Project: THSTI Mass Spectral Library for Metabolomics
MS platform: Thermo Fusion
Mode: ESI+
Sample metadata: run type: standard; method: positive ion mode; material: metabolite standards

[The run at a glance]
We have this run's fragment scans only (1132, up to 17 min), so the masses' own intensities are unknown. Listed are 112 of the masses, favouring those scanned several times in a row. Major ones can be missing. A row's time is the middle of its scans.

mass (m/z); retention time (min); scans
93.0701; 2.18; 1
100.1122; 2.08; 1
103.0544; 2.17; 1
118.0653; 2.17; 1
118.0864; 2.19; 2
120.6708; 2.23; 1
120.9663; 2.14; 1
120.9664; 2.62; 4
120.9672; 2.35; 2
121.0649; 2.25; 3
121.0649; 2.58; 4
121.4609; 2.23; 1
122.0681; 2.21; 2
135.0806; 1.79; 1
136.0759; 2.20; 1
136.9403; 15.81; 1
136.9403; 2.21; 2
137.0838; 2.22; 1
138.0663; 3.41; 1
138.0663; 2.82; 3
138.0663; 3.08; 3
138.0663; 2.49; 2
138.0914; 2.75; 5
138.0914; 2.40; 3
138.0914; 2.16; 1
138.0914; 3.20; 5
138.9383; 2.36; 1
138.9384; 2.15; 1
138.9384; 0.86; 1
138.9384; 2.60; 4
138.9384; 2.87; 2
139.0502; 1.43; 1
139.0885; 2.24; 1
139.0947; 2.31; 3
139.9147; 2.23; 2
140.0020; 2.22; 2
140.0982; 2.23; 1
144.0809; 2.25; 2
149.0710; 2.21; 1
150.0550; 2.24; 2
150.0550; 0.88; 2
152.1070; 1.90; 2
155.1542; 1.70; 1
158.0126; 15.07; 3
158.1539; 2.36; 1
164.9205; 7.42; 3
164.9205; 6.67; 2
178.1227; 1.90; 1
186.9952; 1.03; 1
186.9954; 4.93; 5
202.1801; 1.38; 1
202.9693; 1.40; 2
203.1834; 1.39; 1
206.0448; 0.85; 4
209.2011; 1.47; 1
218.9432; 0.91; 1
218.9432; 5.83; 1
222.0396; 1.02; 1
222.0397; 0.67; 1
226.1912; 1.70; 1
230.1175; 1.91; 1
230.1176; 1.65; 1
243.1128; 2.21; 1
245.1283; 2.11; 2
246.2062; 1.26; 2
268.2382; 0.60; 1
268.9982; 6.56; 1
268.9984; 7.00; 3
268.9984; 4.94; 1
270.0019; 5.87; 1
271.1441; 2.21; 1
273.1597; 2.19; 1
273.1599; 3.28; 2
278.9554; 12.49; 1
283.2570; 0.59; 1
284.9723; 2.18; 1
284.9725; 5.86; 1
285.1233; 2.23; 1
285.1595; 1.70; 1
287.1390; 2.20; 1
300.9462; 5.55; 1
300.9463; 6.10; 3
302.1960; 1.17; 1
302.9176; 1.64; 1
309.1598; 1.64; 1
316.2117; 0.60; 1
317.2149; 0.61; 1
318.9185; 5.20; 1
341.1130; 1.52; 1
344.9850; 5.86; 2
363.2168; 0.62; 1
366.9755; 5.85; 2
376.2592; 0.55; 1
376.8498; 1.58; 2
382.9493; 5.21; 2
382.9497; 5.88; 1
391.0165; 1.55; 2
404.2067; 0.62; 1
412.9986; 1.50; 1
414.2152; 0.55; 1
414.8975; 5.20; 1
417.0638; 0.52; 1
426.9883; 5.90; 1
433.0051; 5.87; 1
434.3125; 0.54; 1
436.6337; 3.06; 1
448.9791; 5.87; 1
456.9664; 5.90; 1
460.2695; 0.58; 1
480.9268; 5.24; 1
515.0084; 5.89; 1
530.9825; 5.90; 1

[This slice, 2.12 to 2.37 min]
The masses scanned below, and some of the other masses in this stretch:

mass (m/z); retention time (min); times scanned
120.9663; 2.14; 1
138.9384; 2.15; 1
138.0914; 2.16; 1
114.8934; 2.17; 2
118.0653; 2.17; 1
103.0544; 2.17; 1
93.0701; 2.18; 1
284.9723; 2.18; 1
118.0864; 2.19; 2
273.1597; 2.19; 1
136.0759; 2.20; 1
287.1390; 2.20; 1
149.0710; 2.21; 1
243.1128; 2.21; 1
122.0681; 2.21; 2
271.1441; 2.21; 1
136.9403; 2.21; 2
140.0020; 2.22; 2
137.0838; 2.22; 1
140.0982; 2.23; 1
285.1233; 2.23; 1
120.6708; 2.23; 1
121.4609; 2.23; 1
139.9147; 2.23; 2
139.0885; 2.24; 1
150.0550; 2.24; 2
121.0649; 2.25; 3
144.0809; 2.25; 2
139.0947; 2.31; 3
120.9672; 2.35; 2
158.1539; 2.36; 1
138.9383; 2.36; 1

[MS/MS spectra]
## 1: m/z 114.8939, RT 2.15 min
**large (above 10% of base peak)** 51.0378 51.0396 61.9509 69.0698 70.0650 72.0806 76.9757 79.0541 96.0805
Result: Unknown.

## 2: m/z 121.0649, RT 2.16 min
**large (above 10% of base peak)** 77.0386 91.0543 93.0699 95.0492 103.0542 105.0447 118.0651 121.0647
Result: Ion formula C8H9O+; adduct and structure open.
Peaks:
121.0647: C8H9O+ precursor
103.0542: C8H7+ loss of H2O
95.0492: C6H7O+ loss of C2H2
93.0699: C7H9+ loss of CO
91.0543: C7H7+ loss of CH2O
77.0386: C6H5+ loss of C2H4O

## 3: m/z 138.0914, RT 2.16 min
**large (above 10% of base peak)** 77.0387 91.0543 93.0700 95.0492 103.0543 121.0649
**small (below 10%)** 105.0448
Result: Ion formula C8H12NO+; adduct and structure open. Class: Benzene and substituted derivatives.
Peaks:
121.0649: C8H9O+ loss of NH3
103.0543: C8H7+ loss of H2O + NH3
95.0492: C6H7O+ loss of C2H5N
93.0700: C7H9+ loss of CH3NO
91.0543: C7H7+ loss of CH5NO
77.0387: C6H5+ loss of C2H7NO

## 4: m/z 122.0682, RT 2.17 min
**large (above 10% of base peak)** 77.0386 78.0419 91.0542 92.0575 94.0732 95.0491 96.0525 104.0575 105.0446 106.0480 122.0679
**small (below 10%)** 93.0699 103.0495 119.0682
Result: Ion formula C8H9O+; adduct and structure open. The selected precursor is its M+1 isotope peak.

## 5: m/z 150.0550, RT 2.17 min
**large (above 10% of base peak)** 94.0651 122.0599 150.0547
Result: Ion formula C8H8NO2+; adduct and structure open.
Peaks:
150.0547: C8H8NO2+ precursor
122.0599: C7H8NO+ loss of CO
94.0651: C6H8N+ loss of C2O2

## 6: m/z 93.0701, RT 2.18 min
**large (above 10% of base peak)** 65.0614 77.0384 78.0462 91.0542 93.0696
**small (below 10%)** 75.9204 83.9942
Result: Ion formula C7H9+; adduct and structure open.

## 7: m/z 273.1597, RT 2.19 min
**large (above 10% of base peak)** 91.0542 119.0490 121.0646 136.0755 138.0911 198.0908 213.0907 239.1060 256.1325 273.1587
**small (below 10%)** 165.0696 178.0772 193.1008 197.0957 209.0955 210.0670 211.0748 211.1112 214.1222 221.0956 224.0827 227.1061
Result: Ion C16H21N2O2+, likely [M+H]+ of C16H20N2O2; structure open.
Peaks:
273.1587: C16H21N2O2+ precursor
256.1325: C16H18NO2+ loss of NH3
227.1061: C15H15O2+ loss of CH6N2
214.1222: C14H16NO+ loss of C2H5NO
213.0907: C14H13O2+ loss of C2H8N2
211.1112: C15H15O+ loss of CH6N2O
209.0955: C15H13O+
198.0908: C13H12NO+ loss of C3H9NO
197.0957: C14H13O+ loss of C2H8N2O
193.1008: C15H13+
165.0696: C13H9+
138.0911: C8H12NO+
136.0755: C8H10NO+
121.0646: C8H9O+
119.0490: C8H7O+
91.0542: C7H7+
Chance of each structure for C16H20N2O2 [M+H]+:
0.19 1,2-bis(4-methoxyphenyl)ethane-1,2-diamine, COc1ccc(C(N)C(N)c2ccc(OC)cc2)cc1
0.04 1,2-bis(2-methoxyphenyl)ethane-1,2-diamine, COc1ccccc1C(N)C(N)c1ccccc1OC
0.77 something else

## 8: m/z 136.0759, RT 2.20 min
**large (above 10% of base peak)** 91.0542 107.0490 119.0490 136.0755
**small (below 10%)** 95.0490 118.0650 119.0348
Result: Ion formula C8H10NO+; adduct and structure open. Class: Phenols.
Peaks:
136.0755: C8H10NO+ precursor
119.0490: C8H7O+ loss of NH3
107.0490: C7H7O+ loss of CH3N
91.0542: C7H7+ loss of CH3NO

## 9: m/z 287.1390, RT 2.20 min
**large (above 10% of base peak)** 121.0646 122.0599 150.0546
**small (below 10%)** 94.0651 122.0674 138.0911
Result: Ion C16H19N2O3+, likely [M+H]+ of C16H18N2O3; structure open.
Peaks:
150.0546: C8H8NO2+
138.0911: C8H12NO+
122.0599: C7H8NO+
121.0646: C8H9O+

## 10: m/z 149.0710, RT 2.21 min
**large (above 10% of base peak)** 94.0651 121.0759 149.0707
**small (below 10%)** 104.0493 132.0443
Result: Ion C8H9N2O+, likely [M+H]+ of C8H8N2O; structure open.
Peaks:
149.0707: C8H9N2O+ precursor
121.0759: C7H9N2+ loss of CO
104.0493: C7H6N+ loss of CH3NO
94.0651: C6H8N+ loss of C2HNO

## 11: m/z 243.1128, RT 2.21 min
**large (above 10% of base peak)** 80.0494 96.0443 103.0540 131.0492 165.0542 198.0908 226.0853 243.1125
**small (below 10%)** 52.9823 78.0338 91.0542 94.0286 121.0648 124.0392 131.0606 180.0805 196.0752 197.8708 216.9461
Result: Ion formula C14H15N2O2+; adduct and structure open.

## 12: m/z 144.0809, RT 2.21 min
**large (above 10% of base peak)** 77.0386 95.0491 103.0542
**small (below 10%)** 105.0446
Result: Ion formula C10H10N+; adduct and structure open.
Peaks:
103.0542: C8H7+ loss of C2H3N
77.0386: C6H5+ loss of C4H5N

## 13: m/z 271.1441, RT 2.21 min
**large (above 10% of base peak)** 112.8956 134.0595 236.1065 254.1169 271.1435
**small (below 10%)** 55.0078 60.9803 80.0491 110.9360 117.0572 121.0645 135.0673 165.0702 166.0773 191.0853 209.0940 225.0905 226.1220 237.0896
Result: Ion C16H19N2O2+, likely [M+H]+ of C16H18N2O2; structure open.
Peaks:
271.1435: C16H19N2O2+ precursor
254.1169: C16H16NO2+ loss of NH3
236.1065: C16H14NO+ loss of H2O + NH3
226.1220: C15H16NO+ loss of CH3NO
225.0905: C15H13O2+ loss of CH6N2
191.0853: C15H11+
165.0702: C13H9+
134.0595: C8H8NO+
121.0645: C8H9O+
80.0491: C5H6N+

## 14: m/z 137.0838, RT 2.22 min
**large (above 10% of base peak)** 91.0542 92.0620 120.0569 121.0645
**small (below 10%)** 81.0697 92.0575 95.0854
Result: Precursor loses NH3 to 120.0569, CH3NO to 92.0620. Low-mass fragments fit 121.0645 C8H9O+, 91.0542 C7H7+, 81.0697 C6H9+. Often a marker: 91.0542 (benzyl or tropylium); isomers are possible.

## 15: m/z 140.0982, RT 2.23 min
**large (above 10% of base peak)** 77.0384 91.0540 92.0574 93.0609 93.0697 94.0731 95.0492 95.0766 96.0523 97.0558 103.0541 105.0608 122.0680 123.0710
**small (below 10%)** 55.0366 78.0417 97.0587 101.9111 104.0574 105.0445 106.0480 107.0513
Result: Ion formula C8H12NO+; adduct and structure open. The selected precursor is its M+2 isotope peak.

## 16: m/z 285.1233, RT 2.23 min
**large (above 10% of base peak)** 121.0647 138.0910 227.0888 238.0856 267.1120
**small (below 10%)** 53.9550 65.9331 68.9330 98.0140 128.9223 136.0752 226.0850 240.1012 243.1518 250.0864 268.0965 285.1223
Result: Ion C16H17N2O3+, likely [M+H]+ of C16H16N2O3; structure open.
Peaks:
285.1223: C16H17N2O3+ precursor
268.0965: C16H14NO3+ loss of NH3
267.1120: C16H15N2O2+ loss of H2O
250.0864: C16H12NO2+ loss of H2O + NH3
240.1012: C15H14NO2+ loss of CH3NO
238.0856: C15H12NO2+ loss of CH5NO
138.0910: C8H12NO+
136.0752: C8H10NO+
121.0647: C8H9O+

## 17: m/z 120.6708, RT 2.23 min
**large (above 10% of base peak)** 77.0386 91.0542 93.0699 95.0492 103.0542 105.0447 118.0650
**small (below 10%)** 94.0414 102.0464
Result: Not annotated.

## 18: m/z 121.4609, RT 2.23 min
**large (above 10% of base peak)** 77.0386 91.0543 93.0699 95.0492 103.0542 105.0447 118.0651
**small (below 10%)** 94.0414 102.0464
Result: No confident match or formula.

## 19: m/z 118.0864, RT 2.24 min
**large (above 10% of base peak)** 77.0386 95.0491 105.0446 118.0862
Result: Tentative composition C5H12NO2+. Much of the strong signal is not assigned to this ion.

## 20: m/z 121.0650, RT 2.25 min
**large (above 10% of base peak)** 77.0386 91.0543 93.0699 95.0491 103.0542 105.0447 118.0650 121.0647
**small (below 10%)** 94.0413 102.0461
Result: Ion formula C8H9O+; adduct and structure open.
Peaks:
121.0647: C8H9O+ precursor
103.0542: C8H7+ loss of H2O
95.0491: C6H7O+ loss of C2H2
93.0699: C7H9+ loss of CO
91.0543: C7H7+ loss of CH2O
77.0386: C6H5+ loss of C2H4O

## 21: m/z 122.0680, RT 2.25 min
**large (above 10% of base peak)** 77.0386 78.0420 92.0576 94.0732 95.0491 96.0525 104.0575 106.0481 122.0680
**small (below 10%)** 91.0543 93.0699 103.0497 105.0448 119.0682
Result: Ion formula C8H9O+; adduct and structure open. The selected precursor is its M+1 isotope peak.

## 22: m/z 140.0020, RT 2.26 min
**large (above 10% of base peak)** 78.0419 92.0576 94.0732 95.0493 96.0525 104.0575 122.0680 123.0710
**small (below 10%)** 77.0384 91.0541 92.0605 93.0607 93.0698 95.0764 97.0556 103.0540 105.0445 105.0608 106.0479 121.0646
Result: Low-mass fragments fit 77.0384 C6H5+.

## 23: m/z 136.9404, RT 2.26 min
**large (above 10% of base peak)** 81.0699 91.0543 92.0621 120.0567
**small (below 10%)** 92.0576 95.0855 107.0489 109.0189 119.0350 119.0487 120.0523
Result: Not annotated.

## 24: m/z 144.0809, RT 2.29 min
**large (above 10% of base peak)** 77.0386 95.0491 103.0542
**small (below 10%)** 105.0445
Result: Ion formula C10H10N+; adduct and structure open.
Peaks:
103.0542: C8H7+ loss of C2H3N
77.0386: C6H5+ loss of C4H5N

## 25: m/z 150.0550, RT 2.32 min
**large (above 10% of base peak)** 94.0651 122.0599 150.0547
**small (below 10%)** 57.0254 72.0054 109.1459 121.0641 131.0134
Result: Ion C8H8NO2+, likely [M+H]+ of C8H7NO2; structure open.
Peaks:
150.0547: C8H8NO2+ precursor
122.0599: C7H8NO+ loss of CO
94.0651: C6H8N+ loss of C2O2
Chance of each structure for C8H7NO2 [M+H]+:
0.21 4-Hydroxymandelonitrile, N#CC(O)c1ccc(O)cc1
0.79 something else

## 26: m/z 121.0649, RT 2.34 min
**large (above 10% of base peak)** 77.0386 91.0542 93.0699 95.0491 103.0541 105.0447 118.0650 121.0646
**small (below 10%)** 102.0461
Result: Ion formula C8H9O+; adduct and structure open.
Peaks:
121.0646: C8H9O+ precursor
103.0541: C8H7+ loss of H2O
95.0491: C6H7O+ loss of C2H2
93.0699: C7H9+ loss of CO
91.0542: C7H7+ loss of CH2O
77.0386: C6H5+ loss of C2H4O

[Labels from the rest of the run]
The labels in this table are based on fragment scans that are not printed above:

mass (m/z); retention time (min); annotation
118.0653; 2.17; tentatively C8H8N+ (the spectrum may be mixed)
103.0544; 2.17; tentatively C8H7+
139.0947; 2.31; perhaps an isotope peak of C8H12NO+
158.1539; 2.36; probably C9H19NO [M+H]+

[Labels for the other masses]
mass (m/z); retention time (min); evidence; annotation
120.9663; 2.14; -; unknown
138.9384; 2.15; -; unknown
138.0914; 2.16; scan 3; C8H12NO+
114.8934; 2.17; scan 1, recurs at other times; unknown (perhaps background, or a peak's tail)
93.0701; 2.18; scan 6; probably C7H9+
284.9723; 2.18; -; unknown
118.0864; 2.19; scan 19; tentatively C5H12NO2+ (the spectrum may be mixed)
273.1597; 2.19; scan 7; probably C16H20N2O2 [M+H]+
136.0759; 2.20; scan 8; C8H10NO+
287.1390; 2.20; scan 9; probably C16H18N2O3 [M+H]+
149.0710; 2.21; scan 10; probably C8H8N2O [M+H]+
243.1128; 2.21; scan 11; probably C14H15N2O2+
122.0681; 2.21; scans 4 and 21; perhaps an isotope peak of C8H9O+
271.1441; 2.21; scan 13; probably C16H18N2O2 [M+H]+
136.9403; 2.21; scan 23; unknown
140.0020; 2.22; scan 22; unknown
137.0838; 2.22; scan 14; unknown
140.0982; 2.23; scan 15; perhaps an isotope peak of C8H12NO+
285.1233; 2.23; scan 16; probably C16H16N2O3 [M+H]+
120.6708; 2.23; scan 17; unknown
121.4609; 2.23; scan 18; unknown
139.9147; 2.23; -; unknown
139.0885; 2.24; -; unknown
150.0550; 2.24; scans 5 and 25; probably C8H7NO2 [M+H]+
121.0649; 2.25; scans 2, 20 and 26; C8H9O+
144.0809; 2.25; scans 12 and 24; C10H10N+
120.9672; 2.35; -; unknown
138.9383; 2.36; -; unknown